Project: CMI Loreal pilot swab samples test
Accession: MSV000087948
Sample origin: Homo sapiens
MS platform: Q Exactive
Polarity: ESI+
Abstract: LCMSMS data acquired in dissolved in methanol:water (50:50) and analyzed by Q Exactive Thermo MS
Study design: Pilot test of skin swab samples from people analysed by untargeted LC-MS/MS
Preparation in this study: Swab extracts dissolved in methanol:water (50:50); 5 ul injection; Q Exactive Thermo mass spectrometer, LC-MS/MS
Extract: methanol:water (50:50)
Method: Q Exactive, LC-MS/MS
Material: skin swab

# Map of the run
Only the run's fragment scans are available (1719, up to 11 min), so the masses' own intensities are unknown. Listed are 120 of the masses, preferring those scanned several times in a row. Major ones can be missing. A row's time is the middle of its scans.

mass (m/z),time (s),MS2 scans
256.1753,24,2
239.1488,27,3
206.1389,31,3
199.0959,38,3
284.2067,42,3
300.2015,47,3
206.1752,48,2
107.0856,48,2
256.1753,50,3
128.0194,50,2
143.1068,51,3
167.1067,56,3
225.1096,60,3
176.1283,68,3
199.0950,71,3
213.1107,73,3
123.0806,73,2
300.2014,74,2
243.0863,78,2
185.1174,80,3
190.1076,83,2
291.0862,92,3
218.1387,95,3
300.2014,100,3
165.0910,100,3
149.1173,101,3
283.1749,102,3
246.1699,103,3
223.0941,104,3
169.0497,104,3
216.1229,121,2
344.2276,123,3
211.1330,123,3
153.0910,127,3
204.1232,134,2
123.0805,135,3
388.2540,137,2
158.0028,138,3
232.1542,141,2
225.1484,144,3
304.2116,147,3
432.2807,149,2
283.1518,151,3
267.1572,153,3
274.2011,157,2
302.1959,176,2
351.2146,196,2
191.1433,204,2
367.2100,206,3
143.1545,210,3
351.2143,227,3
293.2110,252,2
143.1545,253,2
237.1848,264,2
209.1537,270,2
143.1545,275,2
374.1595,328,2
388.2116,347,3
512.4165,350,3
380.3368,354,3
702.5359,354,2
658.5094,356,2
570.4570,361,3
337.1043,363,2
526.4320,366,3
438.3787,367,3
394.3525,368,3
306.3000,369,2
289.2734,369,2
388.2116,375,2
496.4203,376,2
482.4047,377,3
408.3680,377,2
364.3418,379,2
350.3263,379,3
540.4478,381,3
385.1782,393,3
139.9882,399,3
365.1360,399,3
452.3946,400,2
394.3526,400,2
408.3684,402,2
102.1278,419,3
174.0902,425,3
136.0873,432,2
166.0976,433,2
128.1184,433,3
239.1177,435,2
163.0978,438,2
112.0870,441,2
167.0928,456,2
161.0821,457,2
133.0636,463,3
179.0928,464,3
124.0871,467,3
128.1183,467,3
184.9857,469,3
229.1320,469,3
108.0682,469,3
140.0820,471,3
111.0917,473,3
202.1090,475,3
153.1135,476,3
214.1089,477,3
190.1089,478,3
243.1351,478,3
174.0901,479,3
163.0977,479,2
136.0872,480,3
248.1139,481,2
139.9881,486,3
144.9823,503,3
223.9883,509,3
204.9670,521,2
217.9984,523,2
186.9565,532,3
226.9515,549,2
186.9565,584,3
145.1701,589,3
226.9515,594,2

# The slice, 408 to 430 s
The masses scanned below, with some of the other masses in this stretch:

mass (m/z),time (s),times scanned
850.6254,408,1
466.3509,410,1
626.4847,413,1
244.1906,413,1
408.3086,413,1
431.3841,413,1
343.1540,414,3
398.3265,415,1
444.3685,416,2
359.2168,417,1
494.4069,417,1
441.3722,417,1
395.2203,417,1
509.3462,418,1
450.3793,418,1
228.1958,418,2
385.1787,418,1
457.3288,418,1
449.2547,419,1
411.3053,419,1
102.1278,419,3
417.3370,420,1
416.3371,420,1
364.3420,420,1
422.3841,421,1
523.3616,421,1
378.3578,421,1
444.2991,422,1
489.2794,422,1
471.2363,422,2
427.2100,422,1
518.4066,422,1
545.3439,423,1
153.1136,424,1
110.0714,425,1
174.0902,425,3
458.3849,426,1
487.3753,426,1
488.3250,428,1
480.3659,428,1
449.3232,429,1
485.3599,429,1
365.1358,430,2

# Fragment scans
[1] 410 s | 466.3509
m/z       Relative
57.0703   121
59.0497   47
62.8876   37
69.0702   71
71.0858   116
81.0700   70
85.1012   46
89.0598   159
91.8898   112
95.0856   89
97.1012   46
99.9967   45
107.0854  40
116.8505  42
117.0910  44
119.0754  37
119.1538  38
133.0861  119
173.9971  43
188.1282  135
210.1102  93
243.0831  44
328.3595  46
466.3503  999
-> Likely formula C25H49NO5 ([M+Na]+, ion C25H49NNaO5+). (p = 0.86). Class: Fatty Acyls. This ion alone may not settle the call.
Peak assignments: 57.0703 C4H9+; 59.0497 C3H7O+; 69.0702 C5H9+; 71.0858 C5H11+; 81.0700 C6H9+; 85.1012 C6H13+; 95.0856 C7H11+; 97.1012 C7H13+; 107.0854 C8H11+; 117.0910 C6H13O2+; 188.1282 C9H18NO3+; 210.1102 C9H17NNaO3+; 466.3503 precursor

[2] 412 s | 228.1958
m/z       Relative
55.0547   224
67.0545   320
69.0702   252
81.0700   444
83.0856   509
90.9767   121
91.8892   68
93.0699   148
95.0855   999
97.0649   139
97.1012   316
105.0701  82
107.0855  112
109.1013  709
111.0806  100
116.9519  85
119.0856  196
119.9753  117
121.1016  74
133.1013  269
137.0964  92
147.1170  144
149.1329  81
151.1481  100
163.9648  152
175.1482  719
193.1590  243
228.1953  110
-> Composition C13H26NO2+; not identified further. (p = 1.00).
Peak assignments: 55.0547 C4H7+; 67.0545 C5H7+; 69.0702 C5H9+; 81.0700 C6H9+; 83.0856 C6H11+; 93.0699 C7H9+; 95.0855 C7H11+; 97.0649 C6H9O+; 97.1012 C7H13+; 105.0701 C8H9+; 107.0855 C8H11+; 109.1013 C8H13+; 111.0806 C7H11O+; 119.0856 C9H11+; 121.1016 C9H13+; 133.1013 C10H13+; 147.1170 C11H15+; 149.1329 C11H17+; 151.1481 C11H19+ loss of C2H7NO2; 175.1482 C13H19+ loss of 2 H2O + NH3; 193.1590 C13H21O+ loss of H2O + NH3; 228.1953 precursor

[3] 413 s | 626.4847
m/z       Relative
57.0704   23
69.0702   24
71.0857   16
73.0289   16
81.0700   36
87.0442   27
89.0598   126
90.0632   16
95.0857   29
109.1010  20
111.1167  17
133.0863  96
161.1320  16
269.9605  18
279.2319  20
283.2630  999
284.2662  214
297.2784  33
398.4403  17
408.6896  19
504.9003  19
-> [M+NH4]+ of C32H64O10; probably CCCCCCCCCCCCCCCC(=O)OCCOCCOCCOCCOCCOCCOCCOCCO or a near isomer. (p = 0.78). Class: Fatty Acyls.
Peak assignments: 89.0598 C4H9O2+; 133.0863 C6H13O3+; 283.2630 C18H35O2+

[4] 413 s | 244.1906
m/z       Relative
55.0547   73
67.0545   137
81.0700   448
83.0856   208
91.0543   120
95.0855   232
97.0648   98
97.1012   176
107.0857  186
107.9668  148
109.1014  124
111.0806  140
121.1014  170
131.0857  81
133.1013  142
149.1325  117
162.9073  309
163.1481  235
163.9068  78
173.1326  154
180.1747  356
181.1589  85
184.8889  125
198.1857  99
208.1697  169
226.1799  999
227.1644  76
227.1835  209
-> Likely formula C13H25NO3 ([M+H]+, ion C13H26NO3+). (p = 0.93).
Ranked candidates for C13H25NO3 [M+H]+: 13-amino-13-oxotridecanoic acid, NC(=O)CCCCCCCCCCCC(=O)O (in silico) (0.21); none of these (0.79)
Peak assignments: 55.0547 C4H7+; 67.0545 C5H7+; 81.0700 C6H9+; 83.0856 C6H11+; 91.0543 C7H7+; 95.0855 C7H11+; 97.0648 C6H9O+; 97.1012 C7H13+; 107.0857 C8H11+; 109.1014 C8H13+; 111.0806 C7H11O+; 121.1014 C9H13+; 131.0857 C10H11+; 133.1013 C10H13+; 149.1325 C11H17+; 163.1481 C12H19+; 173.1326 C13H17+; 180.1747 C12H22N+ loss of CH2O2 + H2O; 181.1589 C12H21O+ loss of CH5NO2; 198.1857 C12H24NO+ loss of CH2O2; 208.1697 C13H22NO+ loss of 2 H2O; 226.1799 C13H24NO2+ loss of H2O; 227.1644 C13H23O3+ loss of NH3

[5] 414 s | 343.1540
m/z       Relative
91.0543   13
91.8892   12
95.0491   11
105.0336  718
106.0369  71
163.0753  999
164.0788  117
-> Composition C20H23O5+; not identified further. (p = 1.00).
Peak assignments: 105.0336 C7H5O+; 163.0753 C10H11O2+

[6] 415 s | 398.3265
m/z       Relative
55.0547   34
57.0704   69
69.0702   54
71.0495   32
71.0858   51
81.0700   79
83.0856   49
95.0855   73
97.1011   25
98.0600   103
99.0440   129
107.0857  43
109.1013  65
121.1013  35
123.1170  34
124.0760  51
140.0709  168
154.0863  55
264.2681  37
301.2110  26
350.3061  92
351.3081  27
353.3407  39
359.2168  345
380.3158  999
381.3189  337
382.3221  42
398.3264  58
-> Composition C23H44NO4+; not identified further. (p = 0.99).
Peak assignments: 57.0704 C4H9+; 69.0702 C5H9+; 71.0858 C5H11+; 81.0700 C6H9+; 83.0856 C6H11+; 95.0855 C7H11+; 98.0600 C5H8NO+; 99.0440 C5H7O2+; 107.0857 C8H11+; 109.1013 C8H13+; 124.0760 C7H10NO+; 140.0709 C7H10NO2+; 154.0863 C8H12NO2+; 350.3061 C22H40NO2+ loss of CH4O2; 380.3158 C23H42NO3+ loss of H2O; 398.3264 precursor

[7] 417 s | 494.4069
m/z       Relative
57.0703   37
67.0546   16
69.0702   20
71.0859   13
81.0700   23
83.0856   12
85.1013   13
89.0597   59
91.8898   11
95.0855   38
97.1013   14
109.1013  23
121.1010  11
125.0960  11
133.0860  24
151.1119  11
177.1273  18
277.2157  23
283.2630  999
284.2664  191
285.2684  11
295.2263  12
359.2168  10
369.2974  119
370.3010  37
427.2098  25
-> Ion formula probably C26H56NO7+. Much of the strong signal is not assigned to this ion.

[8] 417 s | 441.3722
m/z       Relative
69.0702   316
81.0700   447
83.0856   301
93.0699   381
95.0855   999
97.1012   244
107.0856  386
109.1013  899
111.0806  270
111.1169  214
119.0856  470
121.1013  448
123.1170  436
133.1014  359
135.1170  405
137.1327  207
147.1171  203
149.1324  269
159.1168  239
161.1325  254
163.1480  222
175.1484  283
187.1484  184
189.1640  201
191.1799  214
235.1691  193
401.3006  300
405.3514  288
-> Likely formula C30H48O2 ([M+H]+, ion C30H49O2+). (p = 0.82). Class: Prenol lipids.
Ranked candidates for C30H48O2 [M+H]+: allobetulone, CC1(C)CCC23CCC4(C)C(CCC5C6(C)CCC(=O)C(C)(C)C6CCC54C)C2C1OC3 (0.08); Canophyllal, CC1C(=O)CCC2C1(C)CCC1C2(C)CCC2(C)C3CC(C)(C)CCC3(C=O)CCC12C (0.06); none of these (0.86)
Peak assignments: 69.0702 C5H9+; 81.0700 C6H9+; 83.0856 C6H11+; 93.0699 C7H9+; 95.0855 C7H11+; 97.1012 C7H13+; 107.0856 C8H11+; 109.1013 C8H13+; 111.0806 C7H11O+; 111.1169 C8H15+; 119.0856 C9H11+; 121.1013 C9H13+; 123.1170 C9H15+; 133.1014 C10H13+; 135.1170 C10H15+; 137.1327 C10H17+; 147.1171 C11H15+; 149.1324 C11H17+; 159.1168 C12H15+; 161.1325 C12H17+; 163.1480 C12H19+; 175.1484 C13H19+; 187.1484 C14H19+; 189.1640 C14H21+; 191.1799 C14H23+; 235.1691 C15H23O2+; 405.3514 C30H45+ loss of 2 H2O

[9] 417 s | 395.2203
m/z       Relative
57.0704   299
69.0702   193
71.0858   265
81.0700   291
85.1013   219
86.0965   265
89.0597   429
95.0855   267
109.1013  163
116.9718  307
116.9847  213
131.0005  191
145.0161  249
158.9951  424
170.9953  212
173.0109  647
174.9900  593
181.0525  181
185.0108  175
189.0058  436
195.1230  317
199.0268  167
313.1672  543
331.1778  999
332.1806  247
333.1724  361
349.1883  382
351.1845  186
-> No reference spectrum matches. No formula scored well. Low-mass fragments fit 109.1013 C8H13+, 95.0855 C7H11+, 89.0597 C4H9O2+, 86.0965 C5H12N+, 85.1013 C6H13+, 81.0700 C6H9+, 71.0858 C5H11+, 69.0702 C5H9+, 57.0704 C4H9+. Commonly read as 89.0597 (polyethylene glycol unit), 86.0965 (leucine or isoleucine immonium), though other structures fit.

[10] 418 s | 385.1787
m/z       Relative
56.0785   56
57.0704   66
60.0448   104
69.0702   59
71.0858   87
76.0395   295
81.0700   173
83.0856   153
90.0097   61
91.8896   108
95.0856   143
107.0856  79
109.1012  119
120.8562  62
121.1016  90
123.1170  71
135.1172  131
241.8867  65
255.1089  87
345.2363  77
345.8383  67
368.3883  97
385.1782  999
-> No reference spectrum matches. Ranked ion formulas (unconfirmed): C18H29N2O5S+ 0.37. Low-mass fragments fit 135.1172 C10H15+, 123.1170 C9H15+, 121.1016 C9H13+, 109.1012 C8H13+, 107.0856 C8H11+, 95.0856 C7H11+, 83.0856 C6H11+, 81.0700 C6H9+, 76.0395 C2H6NO2+, 71.0858 C5H11+, 69.0702 C5H9+, 60.0448 C2H6NO+, 57.0704 C4H9+.

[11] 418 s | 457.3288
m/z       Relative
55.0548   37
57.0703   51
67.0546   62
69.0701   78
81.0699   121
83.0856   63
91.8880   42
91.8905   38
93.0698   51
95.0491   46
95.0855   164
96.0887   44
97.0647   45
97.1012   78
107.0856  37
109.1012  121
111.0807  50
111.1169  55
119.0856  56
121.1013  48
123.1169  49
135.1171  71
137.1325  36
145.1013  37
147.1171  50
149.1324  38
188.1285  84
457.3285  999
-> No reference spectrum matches. Ranked ion formulas (unconfirmed): C27H46NaO4+ 0.13. Low-mass fragments fit 149.1324 C11H17+, 147.1171 C11H15+, 145.1013 C11H13+, 137.1325 C10H17+, 135.1171 C10H15+, 123.1169 C9H15+, 121.1013 C9H13+, 119.0856 C9H11+, 111.1169 C8H15+, 111.0807 C7H11O+, 109.1012 C8H13+, 107.0856 C8H11+, 97.1012 C7H13+, 97.0647 C6H9O+, 95.0855 C7H11+, 95.0491 C6H7O+, 93.0698 C7H9+, 83.0856 C6H11+, 81.0699 C6H9+, 69.0701 C5H9+, 67.0546 C5H7+, 57.0703 C4H9+.

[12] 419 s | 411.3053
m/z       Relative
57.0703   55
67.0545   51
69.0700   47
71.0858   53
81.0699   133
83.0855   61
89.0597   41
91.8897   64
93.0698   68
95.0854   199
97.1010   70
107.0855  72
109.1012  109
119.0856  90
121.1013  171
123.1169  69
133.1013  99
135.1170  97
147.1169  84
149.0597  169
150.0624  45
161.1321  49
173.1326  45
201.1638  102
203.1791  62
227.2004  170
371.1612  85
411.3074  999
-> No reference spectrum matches. No formula scored well. Low-mass fragments fit 173.1326 C13H17+, 147.1169 C11H15+, 135.1170 C10H15+, 133.1013 C10H13+, 123.1169 C9H15+, 121.1013 C9H13+, 119.0856 C9H11+, 109.1012 C8H13+, 107.0855 C8H11+, 97.1010 C7H13+, 95.0854 C7H11+, 93.0698 C7H9+, 89.0597 C4H9O2+, 83.0855 C6H11+, 81.0699 C6H9+, 71.0858 C5H11+, 69.0700 C5H9+, 67.0545 C5H7+, 57.0703 C4H9+. Commonly read as 89.0597 (polyethylene glycol unit), though other structures fit.

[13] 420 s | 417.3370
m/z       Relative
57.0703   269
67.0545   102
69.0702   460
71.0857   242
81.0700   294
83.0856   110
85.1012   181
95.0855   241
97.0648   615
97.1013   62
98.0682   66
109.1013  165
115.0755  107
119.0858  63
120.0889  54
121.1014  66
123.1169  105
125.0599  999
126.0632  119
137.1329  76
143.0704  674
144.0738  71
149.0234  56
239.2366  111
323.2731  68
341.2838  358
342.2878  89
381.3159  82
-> Composition C27H45O3+; not identified further. (p = 0.92).
Ranked candidates for C27H44O3 [M+H]+: Calcitriol, C=C1C(=CC=C2CCCC3(C)C2CCC3C(C)CCCC(C)(C)O)CC(O)CC1O (0.11); Paricalcitol, CC(C=CC(C)C(C)(C)O)C1CCC2C(=CC=C3CC(O)CC(O)C3)CCCC21C (0.05); C=C1CCC(O)C(O)C1=CC=C1CCCC2(C)C1CCC2C(C)CCCC(C)(C)O (0.04); Secalciferol, C=C1CCC(O)CC1=CC=C1CCCC2(C)C1CCC2C(C)CCC(O)C(C)(C)O (0.03); none of these (0.77)
Peak assignments: 57.0703 C4H9+; 67.0545 C5H7+; 69.0702 C5H9+; 71.0857 C5H11+; 81.0700 C6H9+; 83.0856 C6H11+; 85.1012 C6H13+; 95.0855 C7H11+; 97.0648 C6H9O+; 97.1013 C7H13+; 109.1013 C8H13+; 115.0755 C6H11O2+; 119.0858 C9H11+; 121.1014 C9H13+; 123.1169 C9H15+; 125.0599 C7H9O2+; 137.1329 C10H17+; 143.0704 C7H11O3+; 149.0234 C8H5O3+; 239.2366 C16H31O+; 323.2731 C24H35+; 341.2838 C24H37O+ loss of C3H8O2; 381.3159 C27H41O+ loss of 2 H2O

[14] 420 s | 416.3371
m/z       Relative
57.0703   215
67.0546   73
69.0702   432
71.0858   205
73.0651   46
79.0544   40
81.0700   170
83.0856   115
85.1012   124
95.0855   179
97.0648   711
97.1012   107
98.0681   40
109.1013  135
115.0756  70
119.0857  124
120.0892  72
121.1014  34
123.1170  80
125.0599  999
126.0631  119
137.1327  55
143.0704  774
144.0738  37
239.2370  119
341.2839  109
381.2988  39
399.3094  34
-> Composition C23H46NO5+; not identified further. (p = 0.98).
Peak assignments: 57.0703 C4H9+; 67.0546 C5H7+; 69.0702 C5H9+; 71.0858 C5H11+; 73.0651 C4H9O+; 79.0544 C6H7+; 81.0700 C6H9+; 83.0856 C6H11+; 85.1012 C6H13+; 95.0855 C7H11+; 97.0648 C6H9O+; 97.1012 C7H13+; 109.1013 C8H13+; 115.0756 C6H11O2+; 119.0857 C9H11+; 123.1170 C9H15+; 125.0599 C7H9O2+; 137.1327 C10H17+; 143.0704 C7H11O3+; 239.2370 C16H31O+

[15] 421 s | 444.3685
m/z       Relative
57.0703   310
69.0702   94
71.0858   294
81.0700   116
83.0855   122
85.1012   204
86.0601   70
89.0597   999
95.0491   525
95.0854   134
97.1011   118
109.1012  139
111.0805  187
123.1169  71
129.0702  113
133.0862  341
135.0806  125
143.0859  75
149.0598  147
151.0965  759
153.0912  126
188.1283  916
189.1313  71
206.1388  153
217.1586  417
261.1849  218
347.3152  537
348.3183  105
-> Ion formula probably C25H50NO5+. (p = 0.77).
Peak assignments: 57.0703 C4H9+; 69.0702 C5H9+; 71.0858 C5H11+; 81.0700 C6H9+; 83.0855 C6H11+; 85.1012 C6H13+; 95.0491 C6H7O+; 95.0854 C7H11+; 97.1011 C7H13+; 109.1012 C8H13+; 111.0805 C7H11O+; 123.1169 C9H15+; 129.0702 C10H9+; 135.0806 C9H11O+; 143.0859 C11H11+; 149.0598 C9H9O2+; 151.0965 C6H15O4+; 153.0912 C9H13O2+; 188.1283 C9H18NO3+; 206.1388 C9H20NO4+; 217.1586 C15H21O+; 347.3152 C20H43O4+ loss of C5H7NO

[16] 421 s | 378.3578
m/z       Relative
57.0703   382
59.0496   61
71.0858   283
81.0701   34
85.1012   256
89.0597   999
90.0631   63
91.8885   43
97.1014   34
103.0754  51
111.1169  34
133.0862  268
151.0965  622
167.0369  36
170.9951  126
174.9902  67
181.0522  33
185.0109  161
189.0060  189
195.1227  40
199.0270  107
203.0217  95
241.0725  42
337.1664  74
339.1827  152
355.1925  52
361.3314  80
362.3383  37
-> Likely formula C21H44O4 ([M+NH4]+, ion C21H48NO4+). (p = 0.94).
Peak assignments: 57.0703 C4H9+; 59.0496 C3H7O+; 71.0858 C5H11+; 85.1012 C6H13+; 103.0754 C5H11O2+; 151.0965 C6H15O4+; 361.3314 C21H45O4+ loss of NH3

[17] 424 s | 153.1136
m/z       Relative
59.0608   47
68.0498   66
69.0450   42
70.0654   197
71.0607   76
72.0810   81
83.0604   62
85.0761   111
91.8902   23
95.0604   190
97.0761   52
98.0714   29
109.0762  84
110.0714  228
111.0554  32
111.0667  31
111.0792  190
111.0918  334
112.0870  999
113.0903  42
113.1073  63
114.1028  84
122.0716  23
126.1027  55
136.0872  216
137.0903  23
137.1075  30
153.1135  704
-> Composition C7H13N4+; not identified further. (p = 1.00).
Peak assignments: 59.0608 C2H7N2+ loss of C5H6N2; 68.0498 C4H6N+ loss of C3H7N3; 69.0450 C3H5N2+ loss of C4H8N2; 70.0654 C4H8N+ loss of C3H5N3; 71.0607 C3H7N2+ loss of C4H6N2; 72.0810 C4H10N+ loss of C3H3N3; 83.0604 C4H7N2+ loss of C3H6N2; 85.0761 C4H9N2+ loss of C3H4N2; 95.0604 C5H7N2+ loss of C2H6N2; 97.0761 C5H9N2+ loss of C2H4N2; 109.0762 C6H9N2+ loss of CH4N2; 110.0714 C5H8N3+ loss of C2H5N; 111.0918 C6H11N2+ loss of CH2N2; 112.0870 C5H10N3+ loss of C2H3N; 113.1073 C6H13N2+ loss of CN2; 114.1028 C5H12N3+ loss of C2HN; 126.1027 C6H12N3+ loss of HCN; 136.0872 C7H10N3+ loss of NH3; 153.1135 precursor

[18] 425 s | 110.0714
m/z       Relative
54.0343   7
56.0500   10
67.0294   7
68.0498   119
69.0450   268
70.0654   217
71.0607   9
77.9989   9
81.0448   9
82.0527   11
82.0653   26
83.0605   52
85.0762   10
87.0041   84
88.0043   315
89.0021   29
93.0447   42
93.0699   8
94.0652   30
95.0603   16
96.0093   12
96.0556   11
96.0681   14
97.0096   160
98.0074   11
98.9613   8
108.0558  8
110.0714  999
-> Composition C5H8N3+; not identified further. (p = 1.00).
Peak assignments: 68.0498 C4H6N+ loss of CH2N2; 69.0450 C3H5N2+ loss of C2H3N; 70.0654 C4H8N+ loss of CN2; 83.0605 C4H7N2+ loss of HCN; 93.0447 C5H5N2+ loss of NH3; 110.0714 precursor

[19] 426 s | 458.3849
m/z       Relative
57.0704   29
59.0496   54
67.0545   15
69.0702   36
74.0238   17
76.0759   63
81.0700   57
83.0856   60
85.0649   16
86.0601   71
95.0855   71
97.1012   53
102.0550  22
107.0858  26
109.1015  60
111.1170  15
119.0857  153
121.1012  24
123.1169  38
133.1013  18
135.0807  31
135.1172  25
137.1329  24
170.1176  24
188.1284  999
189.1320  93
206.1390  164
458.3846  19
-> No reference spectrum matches. Ranked ion formulas (unconfirmed): C26H52NO5+ 0.50. Low-mass fragments fit 119.0857 C9H11+, 109.1015 C8H13+, 97.1012 C7H13+, 95.0855 C7H11+, 86.0601 C4H8NO+, 83.0856 C6H11+, 81.0700 C6H9+, 76.0759 C3H10NO+, 59.0496 C3H7O+.

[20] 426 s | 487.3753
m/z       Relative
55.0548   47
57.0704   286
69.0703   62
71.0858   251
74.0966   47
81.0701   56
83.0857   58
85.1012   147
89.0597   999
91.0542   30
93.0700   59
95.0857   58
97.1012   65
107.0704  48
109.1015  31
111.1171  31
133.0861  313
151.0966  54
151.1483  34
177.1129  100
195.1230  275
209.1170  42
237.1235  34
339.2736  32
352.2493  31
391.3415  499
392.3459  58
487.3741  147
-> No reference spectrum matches. Ranked ion formulas (unconfirmed): C26H51N2O6+ 0.11. Low-mass fragments fit 151.0966 C6H15O4+, 133.0861 C6H13O3+, 97.1012 C7H13+, 95.0857 C7H11+, 93.0700 C7H9+, 89.0597 C4H9O2+, 85.1012 C6H13+, 83.0857 C6H11+, 81.0701 C6H9+, 71.0858 C5H11+, 69.0703 C5H9+, 57.0704 C4H9+. Commonly read as 133.0861 (polyethylene glycol unit), 89.0597 (polyethylene glycol unit), though other structures fit.

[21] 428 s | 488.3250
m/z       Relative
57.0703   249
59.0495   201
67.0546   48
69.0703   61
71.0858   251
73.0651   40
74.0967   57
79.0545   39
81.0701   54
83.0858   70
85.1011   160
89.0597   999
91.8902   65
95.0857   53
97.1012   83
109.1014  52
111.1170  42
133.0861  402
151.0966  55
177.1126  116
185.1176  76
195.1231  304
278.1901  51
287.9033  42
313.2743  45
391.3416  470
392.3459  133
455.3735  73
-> Tentatively CCCCCCCCCCCCCCOCCOCCOCCOCCOS(=O)(=O)O or a related isomer (C22H46O8S, [M+NH4]+). (p = 0.61).
Peak assignments: 57.0703 C4H9+; 59.0495 C3H7O+; 67.0546 C5H7+; 69.0703 C5H9+; 71.0858 C5H11+; 73.0651 C4H9O+; 81.0701 C6H9+; 83.0858 C6H11+; 85.1011 C6H13+; 89.0597 C4H9O2+; 95.0857 C7H11+; 97.1012 C7H13+; 109.1014 C8H13+; 111.1170 C8H15+; 133.0861 C6H13O3+; 151.0966 C6H15O4+; 177.1126 C8H17O4+; 185.1176 C10H17O3+; 195.1231 C8H19O5+; 313.2743 C19H37O3+; 391.3416 C22H47O5+ loss of H3NO3S

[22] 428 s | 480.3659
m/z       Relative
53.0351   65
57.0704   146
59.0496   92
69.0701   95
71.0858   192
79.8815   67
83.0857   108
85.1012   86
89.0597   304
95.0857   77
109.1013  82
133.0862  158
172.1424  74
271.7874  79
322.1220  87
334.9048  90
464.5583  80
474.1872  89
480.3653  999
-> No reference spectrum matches. No formula scored well. Low-mass fragments fit 133.0862 C6H13O3+, 109.1013 C8H13+, 95.0857 C7H11+, 89.0597 C4H9O2+, 85.1012 C6H13+, 83.0857 C6H11+, 71.0858 C5H11+, 69.0701 C5H9+, 59.0496 C3H7O+, 57.0704 C4H9+. Commonly read as 133.0862 (polyethylene glycol unit), 89.0597 (polyethylene glycol unit), though other structures fit.

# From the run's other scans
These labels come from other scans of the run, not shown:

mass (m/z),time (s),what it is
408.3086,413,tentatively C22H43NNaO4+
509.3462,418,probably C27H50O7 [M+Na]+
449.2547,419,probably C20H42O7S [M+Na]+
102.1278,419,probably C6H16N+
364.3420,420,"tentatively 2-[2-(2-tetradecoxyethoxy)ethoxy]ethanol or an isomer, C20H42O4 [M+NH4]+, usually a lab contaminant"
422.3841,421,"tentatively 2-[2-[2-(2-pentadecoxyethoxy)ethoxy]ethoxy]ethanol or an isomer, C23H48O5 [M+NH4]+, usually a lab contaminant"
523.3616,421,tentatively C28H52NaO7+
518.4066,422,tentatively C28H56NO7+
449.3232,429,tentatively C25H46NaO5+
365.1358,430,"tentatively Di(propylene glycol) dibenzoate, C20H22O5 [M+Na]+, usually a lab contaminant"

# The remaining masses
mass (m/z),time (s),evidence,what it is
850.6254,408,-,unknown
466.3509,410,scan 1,probably C25H49NO5 [M+Na]+
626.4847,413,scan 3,"likely CCCCCCCCCCCCCCCC(=O)OCCOCCOCCOCCOCCOCCOCCOCCO or an isomer, C32H64O10 [M+NH4]+, usually a lab contaminant"
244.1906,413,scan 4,probably C13H25NO3 [M+H]+
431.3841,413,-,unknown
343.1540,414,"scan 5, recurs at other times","C20H23O5+ (perhaps background, or a peak's tail)"
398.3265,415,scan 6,C23H44NO4+
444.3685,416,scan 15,tentatively C25H50NO5+
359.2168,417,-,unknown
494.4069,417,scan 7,tentatively C26H56NO7+ (the spectrum may be mixed)
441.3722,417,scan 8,probably C30H48O2 [M+H]+
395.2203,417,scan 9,unknown
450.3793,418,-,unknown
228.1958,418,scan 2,C13H26NO2+
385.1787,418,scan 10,unknown
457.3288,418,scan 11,unknown
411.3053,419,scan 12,unknown
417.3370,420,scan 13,C27H45O3+
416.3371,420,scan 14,C23H46NO5+
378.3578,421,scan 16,probably C21H44O4 [M+NH4]+
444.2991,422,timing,probably [M+NH4]+ of the molecule that gives 449.2547 (C20H42O7S)
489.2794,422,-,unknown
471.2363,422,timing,probably [M+2Na-H]+ of the molecule that gives 449.2547 (C20H42O7S)
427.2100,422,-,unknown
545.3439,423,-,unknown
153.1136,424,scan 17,C7H13N4+
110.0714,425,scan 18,C5H8N3+
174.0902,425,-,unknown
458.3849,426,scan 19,unknown
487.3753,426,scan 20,unknown
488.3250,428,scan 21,"tentatively CCCCCCCCCCCCCCOCCOCCOCCOCCOS(=O)(=O)O or an isomer, C22H46O8S [M+NH4]+, usually a lab contaminant"
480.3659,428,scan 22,unknown
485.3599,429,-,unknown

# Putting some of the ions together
- At 419 s, 3 masses probably come from one molecule, C20H42O7S: 449.2547 [M+Na]+, 444.2991 [M+NH4]+ and 471.2363 [M+2Na-H]+.